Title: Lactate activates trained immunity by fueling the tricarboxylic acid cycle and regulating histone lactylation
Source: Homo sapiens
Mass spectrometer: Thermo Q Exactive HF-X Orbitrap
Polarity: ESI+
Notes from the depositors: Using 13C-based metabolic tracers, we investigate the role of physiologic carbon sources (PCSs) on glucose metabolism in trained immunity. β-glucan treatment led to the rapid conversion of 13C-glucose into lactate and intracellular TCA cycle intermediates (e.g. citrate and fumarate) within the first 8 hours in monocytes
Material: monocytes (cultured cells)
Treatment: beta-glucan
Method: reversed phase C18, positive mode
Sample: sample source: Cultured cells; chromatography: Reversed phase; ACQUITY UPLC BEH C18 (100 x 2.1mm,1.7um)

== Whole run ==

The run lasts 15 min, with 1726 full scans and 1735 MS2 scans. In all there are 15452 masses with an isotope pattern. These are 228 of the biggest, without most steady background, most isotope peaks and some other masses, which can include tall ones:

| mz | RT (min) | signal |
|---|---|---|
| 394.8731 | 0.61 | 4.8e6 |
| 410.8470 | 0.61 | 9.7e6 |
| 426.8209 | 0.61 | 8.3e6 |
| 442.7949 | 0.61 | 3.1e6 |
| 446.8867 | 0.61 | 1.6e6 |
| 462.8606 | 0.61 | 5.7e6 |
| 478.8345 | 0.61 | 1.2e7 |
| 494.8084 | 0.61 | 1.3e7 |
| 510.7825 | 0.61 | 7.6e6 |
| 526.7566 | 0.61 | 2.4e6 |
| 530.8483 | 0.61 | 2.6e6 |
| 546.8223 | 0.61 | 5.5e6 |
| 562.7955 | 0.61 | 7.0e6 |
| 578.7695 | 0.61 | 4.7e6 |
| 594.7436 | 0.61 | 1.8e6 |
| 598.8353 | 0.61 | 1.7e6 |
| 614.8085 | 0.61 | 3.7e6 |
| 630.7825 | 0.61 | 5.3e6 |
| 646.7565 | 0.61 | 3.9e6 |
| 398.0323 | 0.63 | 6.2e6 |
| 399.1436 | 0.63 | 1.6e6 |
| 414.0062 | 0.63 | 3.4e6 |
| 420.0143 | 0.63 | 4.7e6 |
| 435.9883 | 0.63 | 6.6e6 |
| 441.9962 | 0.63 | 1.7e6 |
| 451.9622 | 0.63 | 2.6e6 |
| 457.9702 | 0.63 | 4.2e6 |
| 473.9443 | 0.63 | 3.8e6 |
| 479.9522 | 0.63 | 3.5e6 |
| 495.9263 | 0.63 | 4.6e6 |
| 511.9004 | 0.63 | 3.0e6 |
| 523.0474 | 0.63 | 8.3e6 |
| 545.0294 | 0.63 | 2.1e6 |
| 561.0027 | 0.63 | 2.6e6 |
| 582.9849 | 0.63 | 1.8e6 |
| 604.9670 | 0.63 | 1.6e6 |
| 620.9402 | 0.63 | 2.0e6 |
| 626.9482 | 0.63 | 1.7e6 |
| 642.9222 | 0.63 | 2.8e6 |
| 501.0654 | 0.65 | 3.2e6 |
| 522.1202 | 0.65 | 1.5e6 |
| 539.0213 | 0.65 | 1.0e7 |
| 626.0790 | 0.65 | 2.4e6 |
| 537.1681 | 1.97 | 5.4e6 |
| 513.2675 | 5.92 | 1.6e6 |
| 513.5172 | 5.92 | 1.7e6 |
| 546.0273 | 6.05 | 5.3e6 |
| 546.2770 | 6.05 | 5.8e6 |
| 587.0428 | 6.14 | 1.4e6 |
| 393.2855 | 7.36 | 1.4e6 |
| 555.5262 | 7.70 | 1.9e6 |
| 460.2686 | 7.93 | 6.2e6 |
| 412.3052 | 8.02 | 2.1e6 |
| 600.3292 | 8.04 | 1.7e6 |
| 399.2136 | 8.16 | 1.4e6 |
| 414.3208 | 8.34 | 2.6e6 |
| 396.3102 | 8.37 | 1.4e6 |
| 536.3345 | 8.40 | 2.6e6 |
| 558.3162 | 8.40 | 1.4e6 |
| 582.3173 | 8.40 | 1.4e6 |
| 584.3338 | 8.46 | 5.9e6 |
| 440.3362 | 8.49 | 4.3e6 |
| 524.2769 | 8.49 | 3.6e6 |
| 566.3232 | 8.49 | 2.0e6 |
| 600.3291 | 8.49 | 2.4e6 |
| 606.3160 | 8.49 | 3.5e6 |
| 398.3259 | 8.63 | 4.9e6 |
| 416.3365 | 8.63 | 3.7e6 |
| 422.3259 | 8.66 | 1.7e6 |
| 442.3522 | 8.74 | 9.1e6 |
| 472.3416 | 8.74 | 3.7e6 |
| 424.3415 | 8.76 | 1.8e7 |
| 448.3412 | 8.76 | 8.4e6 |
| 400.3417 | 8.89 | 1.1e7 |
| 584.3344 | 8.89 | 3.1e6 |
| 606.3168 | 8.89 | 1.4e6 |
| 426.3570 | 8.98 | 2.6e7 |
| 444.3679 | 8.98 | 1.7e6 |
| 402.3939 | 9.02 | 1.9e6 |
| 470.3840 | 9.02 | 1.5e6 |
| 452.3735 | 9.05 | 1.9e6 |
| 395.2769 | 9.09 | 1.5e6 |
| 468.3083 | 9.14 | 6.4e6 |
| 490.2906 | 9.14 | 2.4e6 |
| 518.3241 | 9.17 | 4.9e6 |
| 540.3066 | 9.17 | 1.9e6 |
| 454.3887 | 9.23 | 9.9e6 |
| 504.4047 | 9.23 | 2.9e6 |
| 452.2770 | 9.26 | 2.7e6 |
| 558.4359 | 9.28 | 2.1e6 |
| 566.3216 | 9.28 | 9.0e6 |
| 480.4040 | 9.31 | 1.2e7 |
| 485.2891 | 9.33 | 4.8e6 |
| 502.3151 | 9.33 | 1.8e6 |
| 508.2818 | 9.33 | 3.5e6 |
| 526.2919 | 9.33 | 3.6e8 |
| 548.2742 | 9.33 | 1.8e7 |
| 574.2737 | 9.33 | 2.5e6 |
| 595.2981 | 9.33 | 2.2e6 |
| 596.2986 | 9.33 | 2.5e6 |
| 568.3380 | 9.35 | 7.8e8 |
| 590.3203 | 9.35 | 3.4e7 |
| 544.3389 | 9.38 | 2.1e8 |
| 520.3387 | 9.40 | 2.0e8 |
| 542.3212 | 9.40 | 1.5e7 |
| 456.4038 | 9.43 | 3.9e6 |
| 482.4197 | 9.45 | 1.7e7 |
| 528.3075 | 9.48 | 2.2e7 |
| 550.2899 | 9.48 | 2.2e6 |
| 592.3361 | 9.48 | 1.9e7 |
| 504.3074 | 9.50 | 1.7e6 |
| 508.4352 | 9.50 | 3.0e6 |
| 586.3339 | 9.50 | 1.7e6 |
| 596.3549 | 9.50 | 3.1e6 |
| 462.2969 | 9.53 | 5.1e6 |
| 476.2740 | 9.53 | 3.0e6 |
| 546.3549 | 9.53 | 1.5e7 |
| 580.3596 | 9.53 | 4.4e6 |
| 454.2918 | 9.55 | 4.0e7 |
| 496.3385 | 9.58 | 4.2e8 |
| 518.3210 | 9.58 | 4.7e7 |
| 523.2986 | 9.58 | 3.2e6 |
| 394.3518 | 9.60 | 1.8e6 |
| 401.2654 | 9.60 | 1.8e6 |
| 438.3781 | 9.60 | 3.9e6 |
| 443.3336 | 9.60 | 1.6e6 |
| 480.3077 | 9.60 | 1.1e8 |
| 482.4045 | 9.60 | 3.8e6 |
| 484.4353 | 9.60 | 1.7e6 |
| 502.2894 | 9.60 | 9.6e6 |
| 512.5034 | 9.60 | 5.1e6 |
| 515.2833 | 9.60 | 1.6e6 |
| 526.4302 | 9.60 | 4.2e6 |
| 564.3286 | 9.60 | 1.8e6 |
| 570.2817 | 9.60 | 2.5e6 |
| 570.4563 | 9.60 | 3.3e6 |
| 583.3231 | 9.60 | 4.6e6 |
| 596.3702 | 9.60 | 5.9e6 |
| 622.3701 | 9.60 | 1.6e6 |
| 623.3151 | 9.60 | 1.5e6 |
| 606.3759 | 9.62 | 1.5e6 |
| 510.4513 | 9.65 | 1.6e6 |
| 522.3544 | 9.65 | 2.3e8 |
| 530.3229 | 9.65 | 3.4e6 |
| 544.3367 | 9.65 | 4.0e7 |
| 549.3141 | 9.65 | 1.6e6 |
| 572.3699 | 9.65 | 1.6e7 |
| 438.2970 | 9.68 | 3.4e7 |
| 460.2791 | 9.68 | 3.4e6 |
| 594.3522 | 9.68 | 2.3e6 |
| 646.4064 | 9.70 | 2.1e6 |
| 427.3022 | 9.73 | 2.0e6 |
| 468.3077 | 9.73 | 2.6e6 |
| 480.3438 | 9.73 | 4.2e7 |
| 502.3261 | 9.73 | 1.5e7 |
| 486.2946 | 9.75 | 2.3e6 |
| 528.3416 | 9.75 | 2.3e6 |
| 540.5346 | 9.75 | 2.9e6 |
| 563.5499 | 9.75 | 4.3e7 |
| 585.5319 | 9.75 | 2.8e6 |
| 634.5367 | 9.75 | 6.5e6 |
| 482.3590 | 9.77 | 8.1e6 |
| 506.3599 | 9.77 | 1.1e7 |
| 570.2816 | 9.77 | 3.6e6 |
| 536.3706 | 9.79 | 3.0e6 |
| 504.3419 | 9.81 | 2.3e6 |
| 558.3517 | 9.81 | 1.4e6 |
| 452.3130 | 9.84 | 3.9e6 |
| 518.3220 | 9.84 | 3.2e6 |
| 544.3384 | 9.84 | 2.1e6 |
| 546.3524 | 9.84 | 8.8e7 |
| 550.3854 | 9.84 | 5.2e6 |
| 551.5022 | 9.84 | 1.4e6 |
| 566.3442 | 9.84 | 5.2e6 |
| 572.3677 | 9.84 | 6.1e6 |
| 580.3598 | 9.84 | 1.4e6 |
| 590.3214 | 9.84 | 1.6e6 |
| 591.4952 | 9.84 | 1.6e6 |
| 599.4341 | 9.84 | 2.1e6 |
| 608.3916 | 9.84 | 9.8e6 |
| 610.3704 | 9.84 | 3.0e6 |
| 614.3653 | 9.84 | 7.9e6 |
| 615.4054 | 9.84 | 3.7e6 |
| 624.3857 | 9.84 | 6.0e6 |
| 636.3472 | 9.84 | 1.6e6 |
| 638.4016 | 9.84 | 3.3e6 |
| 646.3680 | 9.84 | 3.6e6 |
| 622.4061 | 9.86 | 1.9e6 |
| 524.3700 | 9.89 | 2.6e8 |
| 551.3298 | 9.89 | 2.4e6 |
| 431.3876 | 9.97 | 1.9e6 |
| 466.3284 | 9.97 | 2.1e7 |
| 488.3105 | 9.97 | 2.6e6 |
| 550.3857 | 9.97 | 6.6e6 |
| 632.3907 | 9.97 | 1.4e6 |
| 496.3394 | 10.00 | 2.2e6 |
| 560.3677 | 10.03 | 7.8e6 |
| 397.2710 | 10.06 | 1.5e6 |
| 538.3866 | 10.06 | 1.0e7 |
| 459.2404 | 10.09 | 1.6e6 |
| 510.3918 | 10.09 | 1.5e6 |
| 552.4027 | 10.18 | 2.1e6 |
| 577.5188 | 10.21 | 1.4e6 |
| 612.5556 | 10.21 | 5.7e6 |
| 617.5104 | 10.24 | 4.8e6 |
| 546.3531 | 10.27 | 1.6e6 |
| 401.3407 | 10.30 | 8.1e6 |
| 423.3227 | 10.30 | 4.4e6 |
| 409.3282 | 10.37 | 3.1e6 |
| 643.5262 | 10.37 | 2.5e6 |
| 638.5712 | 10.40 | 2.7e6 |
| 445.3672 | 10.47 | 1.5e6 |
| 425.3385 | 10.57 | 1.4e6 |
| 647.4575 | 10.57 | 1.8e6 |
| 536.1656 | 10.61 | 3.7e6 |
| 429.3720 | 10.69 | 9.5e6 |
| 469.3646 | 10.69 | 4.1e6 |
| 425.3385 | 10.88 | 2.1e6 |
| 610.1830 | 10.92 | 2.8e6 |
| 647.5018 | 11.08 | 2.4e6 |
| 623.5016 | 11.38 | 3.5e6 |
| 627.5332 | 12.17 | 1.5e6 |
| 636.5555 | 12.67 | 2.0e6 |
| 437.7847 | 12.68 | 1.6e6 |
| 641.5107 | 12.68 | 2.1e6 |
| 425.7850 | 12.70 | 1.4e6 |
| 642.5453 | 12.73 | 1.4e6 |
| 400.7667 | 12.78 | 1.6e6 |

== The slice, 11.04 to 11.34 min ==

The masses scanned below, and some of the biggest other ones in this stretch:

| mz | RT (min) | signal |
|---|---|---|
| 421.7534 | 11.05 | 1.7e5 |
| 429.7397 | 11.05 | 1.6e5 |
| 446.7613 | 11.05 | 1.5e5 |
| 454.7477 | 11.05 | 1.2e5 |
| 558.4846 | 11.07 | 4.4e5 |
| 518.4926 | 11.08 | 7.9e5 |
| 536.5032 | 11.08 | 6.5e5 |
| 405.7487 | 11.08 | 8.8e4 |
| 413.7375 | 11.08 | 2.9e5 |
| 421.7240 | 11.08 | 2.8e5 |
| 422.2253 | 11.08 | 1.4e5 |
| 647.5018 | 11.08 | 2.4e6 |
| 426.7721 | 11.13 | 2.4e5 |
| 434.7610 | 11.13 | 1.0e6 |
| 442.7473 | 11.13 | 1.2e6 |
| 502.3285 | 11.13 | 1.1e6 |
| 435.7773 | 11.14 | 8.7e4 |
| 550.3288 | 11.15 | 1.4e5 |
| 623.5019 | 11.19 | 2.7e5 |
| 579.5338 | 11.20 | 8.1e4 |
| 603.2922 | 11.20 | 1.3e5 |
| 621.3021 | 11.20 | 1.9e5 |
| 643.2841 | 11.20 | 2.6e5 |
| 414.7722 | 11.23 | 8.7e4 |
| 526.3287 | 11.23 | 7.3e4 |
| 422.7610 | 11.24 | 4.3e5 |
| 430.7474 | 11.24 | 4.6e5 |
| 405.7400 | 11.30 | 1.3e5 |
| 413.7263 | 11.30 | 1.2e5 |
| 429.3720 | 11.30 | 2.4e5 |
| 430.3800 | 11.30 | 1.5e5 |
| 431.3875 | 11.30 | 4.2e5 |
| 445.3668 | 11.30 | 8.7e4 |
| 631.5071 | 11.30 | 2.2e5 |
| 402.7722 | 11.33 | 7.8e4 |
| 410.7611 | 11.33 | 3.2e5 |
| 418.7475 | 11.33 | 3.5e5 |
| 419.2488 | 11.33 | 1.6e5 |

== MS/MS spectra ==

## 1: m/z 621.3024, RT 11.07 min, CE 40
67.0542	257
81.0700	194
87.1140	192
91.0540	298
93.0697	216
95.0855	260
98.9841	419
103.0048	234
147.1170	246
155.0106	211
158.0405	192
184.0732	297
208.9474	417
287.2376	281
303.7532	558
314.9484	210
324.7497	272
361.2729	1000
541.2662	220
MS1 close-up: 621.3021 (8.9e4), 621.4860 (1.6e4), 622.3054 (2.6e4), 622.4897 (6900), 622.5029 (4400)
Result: Probably LPI 20:4, C29H49O12P, as [M+H]+. Confidence 0.73.
Peaks: 67.0542: C5H7+; 81.0700: C6H9+; 91.0540: C7H7+; 93.0697: C7H9+; 95.0855: C7H11+; 98.9841: H4O4P+; 147.1170: C11H15+; 155.0106: C3H8O5P+; 208.9474: C4H2O8P+; 287.2376: C20H31O+; 361.2729: C23H37O3+

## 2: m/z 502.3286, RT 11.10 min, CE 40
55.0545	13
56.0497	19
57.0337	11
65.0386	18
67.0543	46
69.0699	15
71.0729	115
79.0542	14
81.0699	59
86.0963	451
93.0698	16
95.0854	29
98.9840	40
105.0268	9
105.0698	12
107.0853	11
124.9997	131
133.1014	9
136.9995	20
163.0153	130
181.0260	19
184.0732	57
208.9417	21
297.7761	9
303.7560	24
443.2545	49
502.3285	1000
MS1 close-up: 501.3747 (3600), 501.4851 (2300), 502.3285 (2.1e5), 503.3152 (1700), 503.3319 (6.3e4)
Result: Ion C26H49NO6P+, likely [M+H]+ of C26H48NO6P; structure open. Confidence 0.72.
Peaks: 56.0497: C3H6N+; 67.0543: C5H7+; 81.0699: C6H9+; 86.0963: C5H12N+; 95.0854: C7H11+; 98.9840: H4O4P+; 124.9997: C2H6O4P+; 136.9995: C3H6O4P+; 163.0153: C5H8O4P+; 181.0260: C5H10O5P+; 443.2545: C23H40O6P+ loss of C3H9N; 502.3285: precursor

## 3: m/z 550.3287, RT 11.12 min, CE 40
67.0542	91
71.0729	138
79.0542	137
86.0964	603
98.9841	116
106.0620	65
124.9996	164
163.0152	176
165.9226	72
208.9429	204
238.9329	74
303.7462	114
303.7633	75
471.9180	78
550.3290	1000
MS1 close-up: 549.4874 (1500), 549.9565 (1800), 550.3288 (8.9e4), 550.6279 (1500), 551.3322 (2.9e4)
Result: A weak lead: LPC 22:6, C30H50NO7P, [M+H-H2O]+. A better scan would help confirm this. Confidence 0.66.
Peaks: 67.0542: C5H7+; 79.0542: C6H7+; 86.0964: C5H12N+; 98.9841: H4O4P+; 124.9996: C2H6O4P+; 163.0152: C5H8O4P+; 550.3290: precursor

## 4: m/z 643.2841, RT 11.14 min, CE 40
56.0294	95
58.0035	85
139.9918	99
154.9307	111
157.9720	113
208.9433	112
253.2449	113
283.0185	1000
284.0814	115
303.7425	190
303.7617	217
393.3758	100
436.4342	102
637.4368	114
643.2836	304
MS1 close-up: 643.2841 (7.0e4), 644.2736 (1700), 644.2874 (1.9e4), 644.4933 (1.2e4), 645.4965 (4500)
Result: Comes out with scan 1, and the two masses fit one molecule, C29H49O12P, as [M+H]+ there and [M+Na]+ here. Probably LPI 20:4, C29H49O12P, as [M+Na]+. Another ion of the same compound would help confirm this. Confidence 0.72.
Peaks: 283.0185: C6H13NaO9P+; 643.2836: precursor

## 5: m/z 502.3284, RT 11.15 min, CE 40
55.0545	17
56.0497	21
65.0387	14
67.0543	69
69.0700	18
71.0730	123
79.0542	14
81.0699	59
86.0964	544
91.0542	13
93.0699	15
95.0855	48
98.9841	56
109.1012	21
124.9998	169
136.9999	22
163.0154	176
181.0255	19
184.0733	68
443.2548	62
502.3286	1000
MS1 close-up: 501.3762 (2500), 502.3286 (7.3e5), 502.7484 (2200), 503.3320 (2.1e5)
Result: Ion C26H49NO6P+, likely [M+H]+ of C26H48NO6P; structure open. Confidence 0.73.
Peaks: 67.0543: C5H7+; 81.0699: C6H9+; 86.0964: C5H12N+; 95.0855: C7H11+; 98.9841: H4O4P+; 124.9998: C2H6O4P+; 136.9999: C3H6O4P+; 163.0154: C5H8O4P+; 443.2548: C23H40O6P+ loss of C3H9N; 502.3286: precursor

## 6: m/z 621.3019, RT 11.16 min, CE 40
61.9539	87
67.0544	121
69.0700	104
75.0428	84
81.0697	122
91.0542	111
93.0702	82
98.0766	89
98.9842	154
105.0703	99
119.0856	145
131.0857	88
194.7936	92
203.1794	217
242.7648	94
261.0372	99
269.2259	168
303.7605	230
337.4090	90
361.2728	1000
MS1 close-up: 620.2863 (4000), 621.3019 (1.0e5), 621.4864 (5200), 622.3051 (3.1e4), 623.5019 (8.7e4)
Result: Probably LPI 20:4, C29H49O12P, as [M+H]+. Confidence 0.73.
Peaks: 67.0544: C5H7+; 69.0700: C5H9+; 81.0697: C6H9+; 91.0542: C7H7+; 93.0702: C7H9+; 98.9842: H4O4P+; 105.0703: C8H9+; 119.0856: C9H11+; 131.0857: C10H11+; 203.1794: C15H23+; 261.0372: C6H14O9P+; 269.2259: C20H29+; 361.2728: C23H37O3+

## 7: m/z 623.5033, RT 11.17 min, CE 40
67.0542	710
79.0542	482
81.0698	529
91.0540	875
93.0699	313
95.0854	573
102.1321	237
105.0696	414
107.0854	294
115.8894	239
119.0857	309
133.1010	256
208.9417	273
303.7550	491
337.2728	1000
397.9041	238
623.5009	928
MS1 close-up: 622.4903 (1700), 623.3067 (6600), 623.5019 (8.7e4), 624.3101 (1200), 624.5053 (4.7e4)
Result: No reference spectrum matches. Tentative formulas, best first: C41H67O4+ 0.79. If C41H67O4+: peaks explained: 337.2728 C21H37O3+, 133.1010 C10H13+, 119.0857 C9H11+, 107.0854 C8H11+, 105.0696 C8H9+, 95.0854 C7H11+, 93.0699 C7H9+, 91.0540 C7H7+, 81.0698 C6H9+, 79.0542 C6H7+, 67.0542 C5H7+.

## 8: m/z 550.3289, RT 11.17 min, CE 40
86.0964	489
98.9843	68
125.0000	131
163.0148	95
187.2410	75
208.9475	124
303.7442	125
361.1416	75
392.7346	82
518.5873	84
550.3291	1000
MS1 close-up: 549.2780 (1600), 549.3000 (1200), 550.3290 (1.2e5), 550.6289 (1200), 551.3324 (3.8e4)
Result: Probably LPC 22:6, C30H50NO7P, as [M+H-H2O]+. Confidence 0.71.
Peaks: 86.0964: C5H12N+; 98.9843: H4O4P+; 125.0000: C2H6O4P+; 163.0148: C5H8O4P+; 550.3291: precursor

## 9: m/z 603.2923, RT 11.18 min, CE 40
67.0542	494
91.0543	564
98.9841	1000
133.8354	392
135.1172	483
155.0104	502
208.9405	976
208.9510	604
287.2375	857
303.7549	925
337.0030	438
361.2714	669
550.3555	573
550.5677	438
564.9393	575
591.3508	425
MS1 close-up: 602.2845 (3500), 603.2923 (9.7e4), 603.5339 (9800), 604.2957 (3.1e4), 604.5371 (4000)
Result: Best ion formula, uncertain: C29H48O11P+. Another ion of the same compound would help confirm this. Much of the strong signal is not assigned to this ion.

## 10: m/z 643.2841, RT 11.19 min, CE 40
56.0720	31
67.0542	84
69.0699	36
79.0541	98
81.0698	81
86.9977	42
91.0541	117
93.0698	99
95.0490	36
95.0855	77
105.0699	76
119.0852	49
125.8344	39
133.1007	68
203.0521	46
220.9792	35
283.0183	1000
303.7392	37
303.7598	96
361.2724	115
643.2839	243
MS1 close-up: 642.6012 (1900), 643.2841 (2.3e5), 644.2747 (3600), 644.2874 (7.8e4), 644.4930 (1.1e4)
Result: Comes out with scan 1, and together they fit one molecule, C29H49O12P, as [M+H]+ there and [M+Na]+ here. Probably LPI 20:4, C29H49O12P, as [M+Na]+. Confidence 0.72.
Peaks: 67.0542: C5H7+; 79.0541: C6H7+; 81.0698: C6H9+; 91.0541: C7H7+; 93.0698: C7H9+; 95.0855: C7H11+; 105.0699: C8H9+; 119.0852: C9H11+; 133.1007: C10H13+; 203.0521: C6H12NaO6+; 283.0183: C6H13NaO9P+; 643.2839: precursor

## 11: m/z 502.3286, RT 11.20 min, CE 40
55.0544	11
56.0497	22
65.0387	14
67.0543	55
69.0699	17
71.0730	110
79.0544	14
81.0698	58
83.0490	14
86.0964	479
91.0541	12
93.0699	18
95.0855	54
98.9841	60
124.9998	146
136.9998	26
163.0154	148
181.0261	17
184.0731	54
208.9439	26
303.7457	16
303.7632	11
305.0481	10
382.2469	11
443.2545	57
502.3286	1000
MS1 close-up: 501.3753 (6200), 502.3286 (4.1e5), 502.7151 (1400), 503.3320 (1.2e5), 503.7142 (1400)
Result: Ion C26H49NO6P+, likely [M+H]+ of C26H48NO6P; structure open. Confidence 0.72.
Peaks: 56.0497: C3H6N+; 67.0543: C5H7+; 81.0698: C6H9+; 86.0964: C5H12N+; 95.0855: C7H11+; 98.9841: H4O4P+; 124.9998: C2H6O4P+; 136.9998: C3H6O4P+; 163.0154: C5H8O4P+; 443.2545: C23H40O6P+ loss of C3H9N; 502.3286: precursor

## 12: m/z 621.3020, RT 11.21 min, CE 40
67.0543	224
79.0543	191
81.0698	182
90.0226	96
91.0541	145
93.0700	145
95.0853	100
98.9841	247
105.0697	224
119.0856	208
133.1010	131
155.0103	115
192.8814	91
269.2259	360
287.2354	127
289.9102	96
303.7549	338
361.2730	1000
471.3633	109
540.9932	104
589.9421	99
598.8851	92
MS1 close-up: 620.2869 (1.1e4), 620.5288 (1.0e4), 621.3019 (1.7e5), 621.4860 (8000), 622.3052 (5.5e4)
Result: Probably LPI 20:4, C29H49O12P, as [M+H]+. Confidence 0.76.
Peaks: 67.0543: C5H7+; 79.0543: C6H7+; 81.0698: C6H9+; 91.0541: C7H7+; 93.0700: C7H9+; 95.0853: C7H11+; 98.9841: H4O4P+; 105.0697: C8H9+; 119.0856: C9H11+; 133.1010: C10H13+; 155.0103: C3H8O5P+; 269.2259: C20H29+; 361.2730: C23H37O3+

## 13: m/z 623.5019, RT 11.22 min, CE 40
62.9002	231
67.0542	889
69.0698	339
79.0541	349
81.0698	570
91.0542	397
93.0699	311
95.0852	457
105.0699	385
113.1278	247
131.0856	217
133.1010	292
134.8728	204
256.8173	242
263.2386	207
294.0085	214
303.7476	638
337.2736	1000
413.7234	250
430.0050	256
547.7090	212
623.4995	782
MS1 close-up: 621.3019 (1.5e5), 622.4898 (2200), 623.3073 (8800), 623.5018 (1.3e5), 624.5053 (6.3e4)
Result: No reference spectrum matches. No formula scored well. Small ions: 133.1010 C10H13+, 131.0856 C10H11+, 105.0699 C8H9+, 95.0852 C7H11+, 93.0699 C7H9+, 91.0542 C7H7+, 81.0698 C6H9+, 79.0541 C6H7+, 69.0698 C5H9+, 67.0542 C5H7+. Often a marker: 91.0542 (benzyl or tropylium); isomers are possible.

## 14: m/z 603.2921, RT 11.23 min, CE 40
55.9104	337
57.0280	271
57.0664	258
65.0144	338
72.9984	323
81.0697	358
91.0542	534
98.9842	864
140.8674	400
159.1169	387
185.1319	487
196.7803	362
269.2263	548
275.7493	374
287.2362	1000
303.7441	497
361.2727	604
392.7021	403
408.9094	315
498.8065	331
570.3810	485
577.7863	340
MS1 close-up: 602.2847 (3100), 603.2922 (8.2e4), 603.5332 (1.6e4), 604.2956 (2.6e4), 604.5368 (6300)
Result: Probably LPI 20:4, C29H49O12P, as [M+H-H2O]+. Confidence 0.73.
Peaks: 81.0697: C6H9+; 91.0542: C7H7+; 98.9842: H4O4P+; 159.1169: C12H15+; 185.1319: C14H17+; 269.2263: C20H29+; 287.2362: C20H31O+; 361.2727: C23H37O3+

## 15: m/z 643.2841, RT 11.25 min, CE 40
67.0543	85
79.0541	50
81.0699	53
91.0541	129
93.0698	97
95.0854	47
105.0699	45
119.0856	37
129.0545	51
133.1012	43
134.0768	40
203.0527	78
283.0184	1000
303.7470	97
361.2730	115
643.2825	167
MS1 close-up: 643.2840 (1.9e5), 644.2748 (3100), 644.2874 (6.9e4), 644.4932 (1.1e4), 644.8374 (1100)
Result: Comes out with scan 1, and the two masses fit one molecule, C29H49O12P, as [M+H]+ there and [M+Na]+ here. Probably LPI 20:4, C29H49O12P, as [M+Na]+. Confidence 0.85.
Peaks: 67.0543: C5H7+; 79.0541: C6H7+; 81.0699: C6H9+; 91.0541: C7H7+; 93.0698: C7H9+; 95.0854: C7H11+; 105.0699: C8H9+; 129.0545: C6H9O3+; 133.1012: C10H13+; 203.0527: C6H12NaO6+; 283.0184: C6H13NaO9P+; 361.2730: C23H37O3+; 643.2825: precursor

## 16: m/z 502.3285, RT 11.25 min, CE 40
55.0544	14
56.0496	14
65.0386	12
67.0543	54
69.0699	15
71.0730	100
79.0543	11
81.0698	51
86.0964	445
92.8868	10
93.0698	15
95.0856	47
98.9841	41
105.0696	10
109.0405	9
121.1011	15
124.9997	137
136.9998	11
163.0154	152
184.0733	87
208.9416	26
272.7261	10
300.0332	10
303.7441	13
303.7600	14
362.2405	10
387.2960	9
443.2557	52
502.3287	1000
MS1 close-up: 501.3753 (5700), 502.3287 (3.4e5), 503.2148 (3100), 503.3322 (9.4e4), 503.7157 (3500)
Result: Ion C26H49NO6P+, likely [M+H]+ of C26H48NO6P; structure open. Confidence 0.72.
Peaks: 67.0543: C5H7+; 81.0698: C6H9+; 86.0964: C5H12N+; 95.0856: C7H11+; 98.9841: H4O4P+; 124.9997: C2H6O4P+; 163.0154: C5H8O4P+; 443.2557: C23H40O6P+ loss of C3H9N; 502.3287: precursor

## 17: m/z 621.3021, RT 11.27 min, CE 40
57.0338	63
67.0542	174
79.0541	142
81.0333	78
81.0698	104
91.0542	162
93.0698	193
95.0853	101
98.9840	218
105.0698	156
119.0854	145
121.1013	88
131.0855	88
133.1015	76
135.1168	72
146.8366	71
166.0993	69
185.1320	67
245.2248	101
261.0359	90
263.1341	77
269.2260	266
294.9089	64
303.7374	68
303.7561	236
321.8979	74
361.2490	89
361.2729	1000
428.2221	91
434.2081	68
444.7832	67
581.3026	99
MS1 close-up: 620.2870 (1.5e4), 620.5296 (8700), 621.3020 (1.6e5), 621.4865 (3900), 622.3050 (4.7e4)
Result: Probably LPI 20:4, C29H49O12P, as [M+H]+. Confidence 0.74.
Peaks: 57.0338: C3H5O+; 67.0542: C5H7+; 79.0541: C6H7+; 81.0333: C5H5O+; 81.0698: C6H9+; 91.0542: C7H7+; 93.0698: C7H9+; 95.0853: C7H11+; 98.9840: H4O4P+; 105.0698: C8H9+; 119.0854: C9H11+; 121.1013: C9H13+; 131.0855: C10H11+; 133.1015: C10H13+; 135.1168: C10H15+; 185.1320: C14H17+; 261.0359: C6H14O9P+; 269.2260: C20H29+; 361.2490: C19H38O4P+; 361.2729: C23H37O3+

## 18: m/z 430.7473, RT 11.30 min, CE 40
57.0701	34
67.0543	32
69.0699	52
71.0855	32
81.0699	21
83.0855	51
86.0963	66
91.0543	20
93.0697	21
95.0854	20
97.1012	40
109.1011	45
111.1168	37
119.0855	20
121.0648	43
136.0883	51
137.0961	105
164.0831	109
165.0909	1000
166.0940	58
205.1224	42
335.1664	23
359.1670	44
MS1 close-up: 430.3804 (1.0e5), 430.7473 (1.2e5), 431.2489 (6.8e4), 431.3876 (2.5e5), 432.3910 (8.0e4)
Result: Reads as multiply charged ion. Another ion of the same compound would help confirm this. Confidence 0.90. The spectrum may be mixed.

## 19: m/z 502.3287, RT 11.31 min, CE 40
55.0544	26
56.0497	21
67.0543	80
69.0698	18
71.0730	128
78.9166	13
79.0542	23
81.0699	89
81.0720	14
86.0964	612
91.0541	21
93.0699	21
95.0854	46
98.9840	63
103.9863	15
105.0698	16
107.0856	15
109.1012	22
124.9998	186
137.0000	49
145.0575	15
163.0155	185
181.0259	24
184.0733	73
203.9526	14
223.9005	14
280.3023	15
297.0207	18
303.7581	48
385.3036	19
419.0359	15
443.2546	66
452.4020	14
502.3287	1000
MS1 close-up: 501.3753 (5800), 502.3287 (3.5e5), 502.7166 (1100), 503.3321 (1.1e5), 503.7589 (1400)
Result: Ion C26H49NO6P+, likely [M+H]+ of C26H48NO6P; structure open. Confidence 0.72. Likely class: Glycerophospholipids.
Peaks: 55.0544: C4H7+; 67.0543: C5H7+; 81.0699: C6H9+; 86.0964: C5H12N+; 95.0854: C7H11+; 98.9840: H4O4P+; 124.9998: C2H6O4P+; 137.0000: C3H6O4P+; 163.0155: C5H8O4P+; 443.2546: C23H40O6P+ loss of C3H9N; 502.3287: precursor

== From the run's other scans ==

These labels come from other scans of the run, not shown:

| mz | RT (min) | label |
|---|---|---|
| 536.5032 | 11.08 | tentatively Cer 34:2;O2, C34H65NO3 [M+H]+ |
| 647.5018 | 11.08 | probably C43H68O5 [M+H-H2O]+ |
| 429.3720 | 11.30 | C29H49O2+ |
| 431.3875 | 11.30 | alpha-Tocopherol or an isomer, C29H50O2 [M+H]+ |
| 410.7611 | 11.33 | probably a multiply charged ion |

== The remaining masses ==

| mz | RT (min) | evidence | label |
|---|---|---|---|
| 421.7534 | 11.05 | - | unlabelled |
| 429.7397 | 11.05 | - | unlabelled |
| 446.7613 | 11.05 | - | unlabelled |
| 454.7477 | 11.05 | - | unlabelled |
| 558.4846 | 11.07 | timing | probably [M+Na]+ of the molecule that gives 536.5032 (tentatively Cer 34:2;O2) |
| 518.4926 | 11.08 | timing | probably [M+H-H2O]+ of the molecule that gives 536.5032 (tentatively Cer 34:2;O2) |
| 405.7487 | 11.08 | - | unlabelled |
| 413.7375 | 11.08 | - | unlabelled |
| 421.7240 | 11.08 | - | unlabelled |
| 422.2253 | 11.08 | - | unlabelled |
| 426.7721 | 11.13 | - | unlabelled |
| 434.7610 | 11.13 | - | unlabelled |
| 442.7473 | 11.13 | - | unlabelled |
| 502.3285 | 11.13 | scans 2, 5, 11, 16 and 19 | probably C26H48NO6P [M+H]+ |
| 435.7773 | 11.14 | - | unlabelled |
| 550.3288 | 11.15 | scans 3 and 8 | likely LPC 22:6, C30H50NO7P [M+H-H2O]+ |
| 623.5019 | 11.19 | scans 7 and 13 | unlabelled |
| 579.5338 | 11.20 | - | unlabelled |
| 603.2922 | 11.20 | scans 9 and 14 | likely LPI 20:4, C29H49O12P [M+H-H2O]+ |
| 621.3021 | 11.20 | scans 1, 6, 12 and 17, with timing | probably [M+H]+ of the molecule that gives 643.2841 (likely LPI 20:4) |
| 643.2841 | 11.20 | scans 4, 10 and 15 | likely LPI 20:4, C29H49O12P [M+Na]+ |
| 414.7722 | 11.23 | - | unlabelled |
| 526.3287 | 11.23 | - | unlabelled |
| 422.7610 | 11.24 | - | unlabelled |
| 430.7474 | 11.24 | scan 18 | probably a multiply charged ion |
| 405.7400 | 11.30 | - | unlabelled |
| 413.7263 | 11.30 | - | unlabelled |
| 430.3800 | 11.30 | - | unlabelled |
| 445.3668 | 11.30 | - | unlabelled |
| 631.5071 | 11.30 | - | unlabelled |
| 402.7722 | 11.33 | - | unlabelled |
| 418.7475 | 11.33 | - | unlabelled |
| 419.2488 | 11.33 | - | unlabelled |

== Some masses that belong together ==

- At 11.08 min, 3 masses probably come from one molecule, tentatively Cer 34:2;O2 (C34H65NO3): 536.5032 [M+H]+, 558.4846 [M+Na]+ and 518.4926 [M+H-H2O]+.
- At 11.20 min, 2 masses probably come from one molecule, likely LPI 20:4 (C29H49O12P): 643.2841 [M+Na]+ and 621.3021 [M+H]+.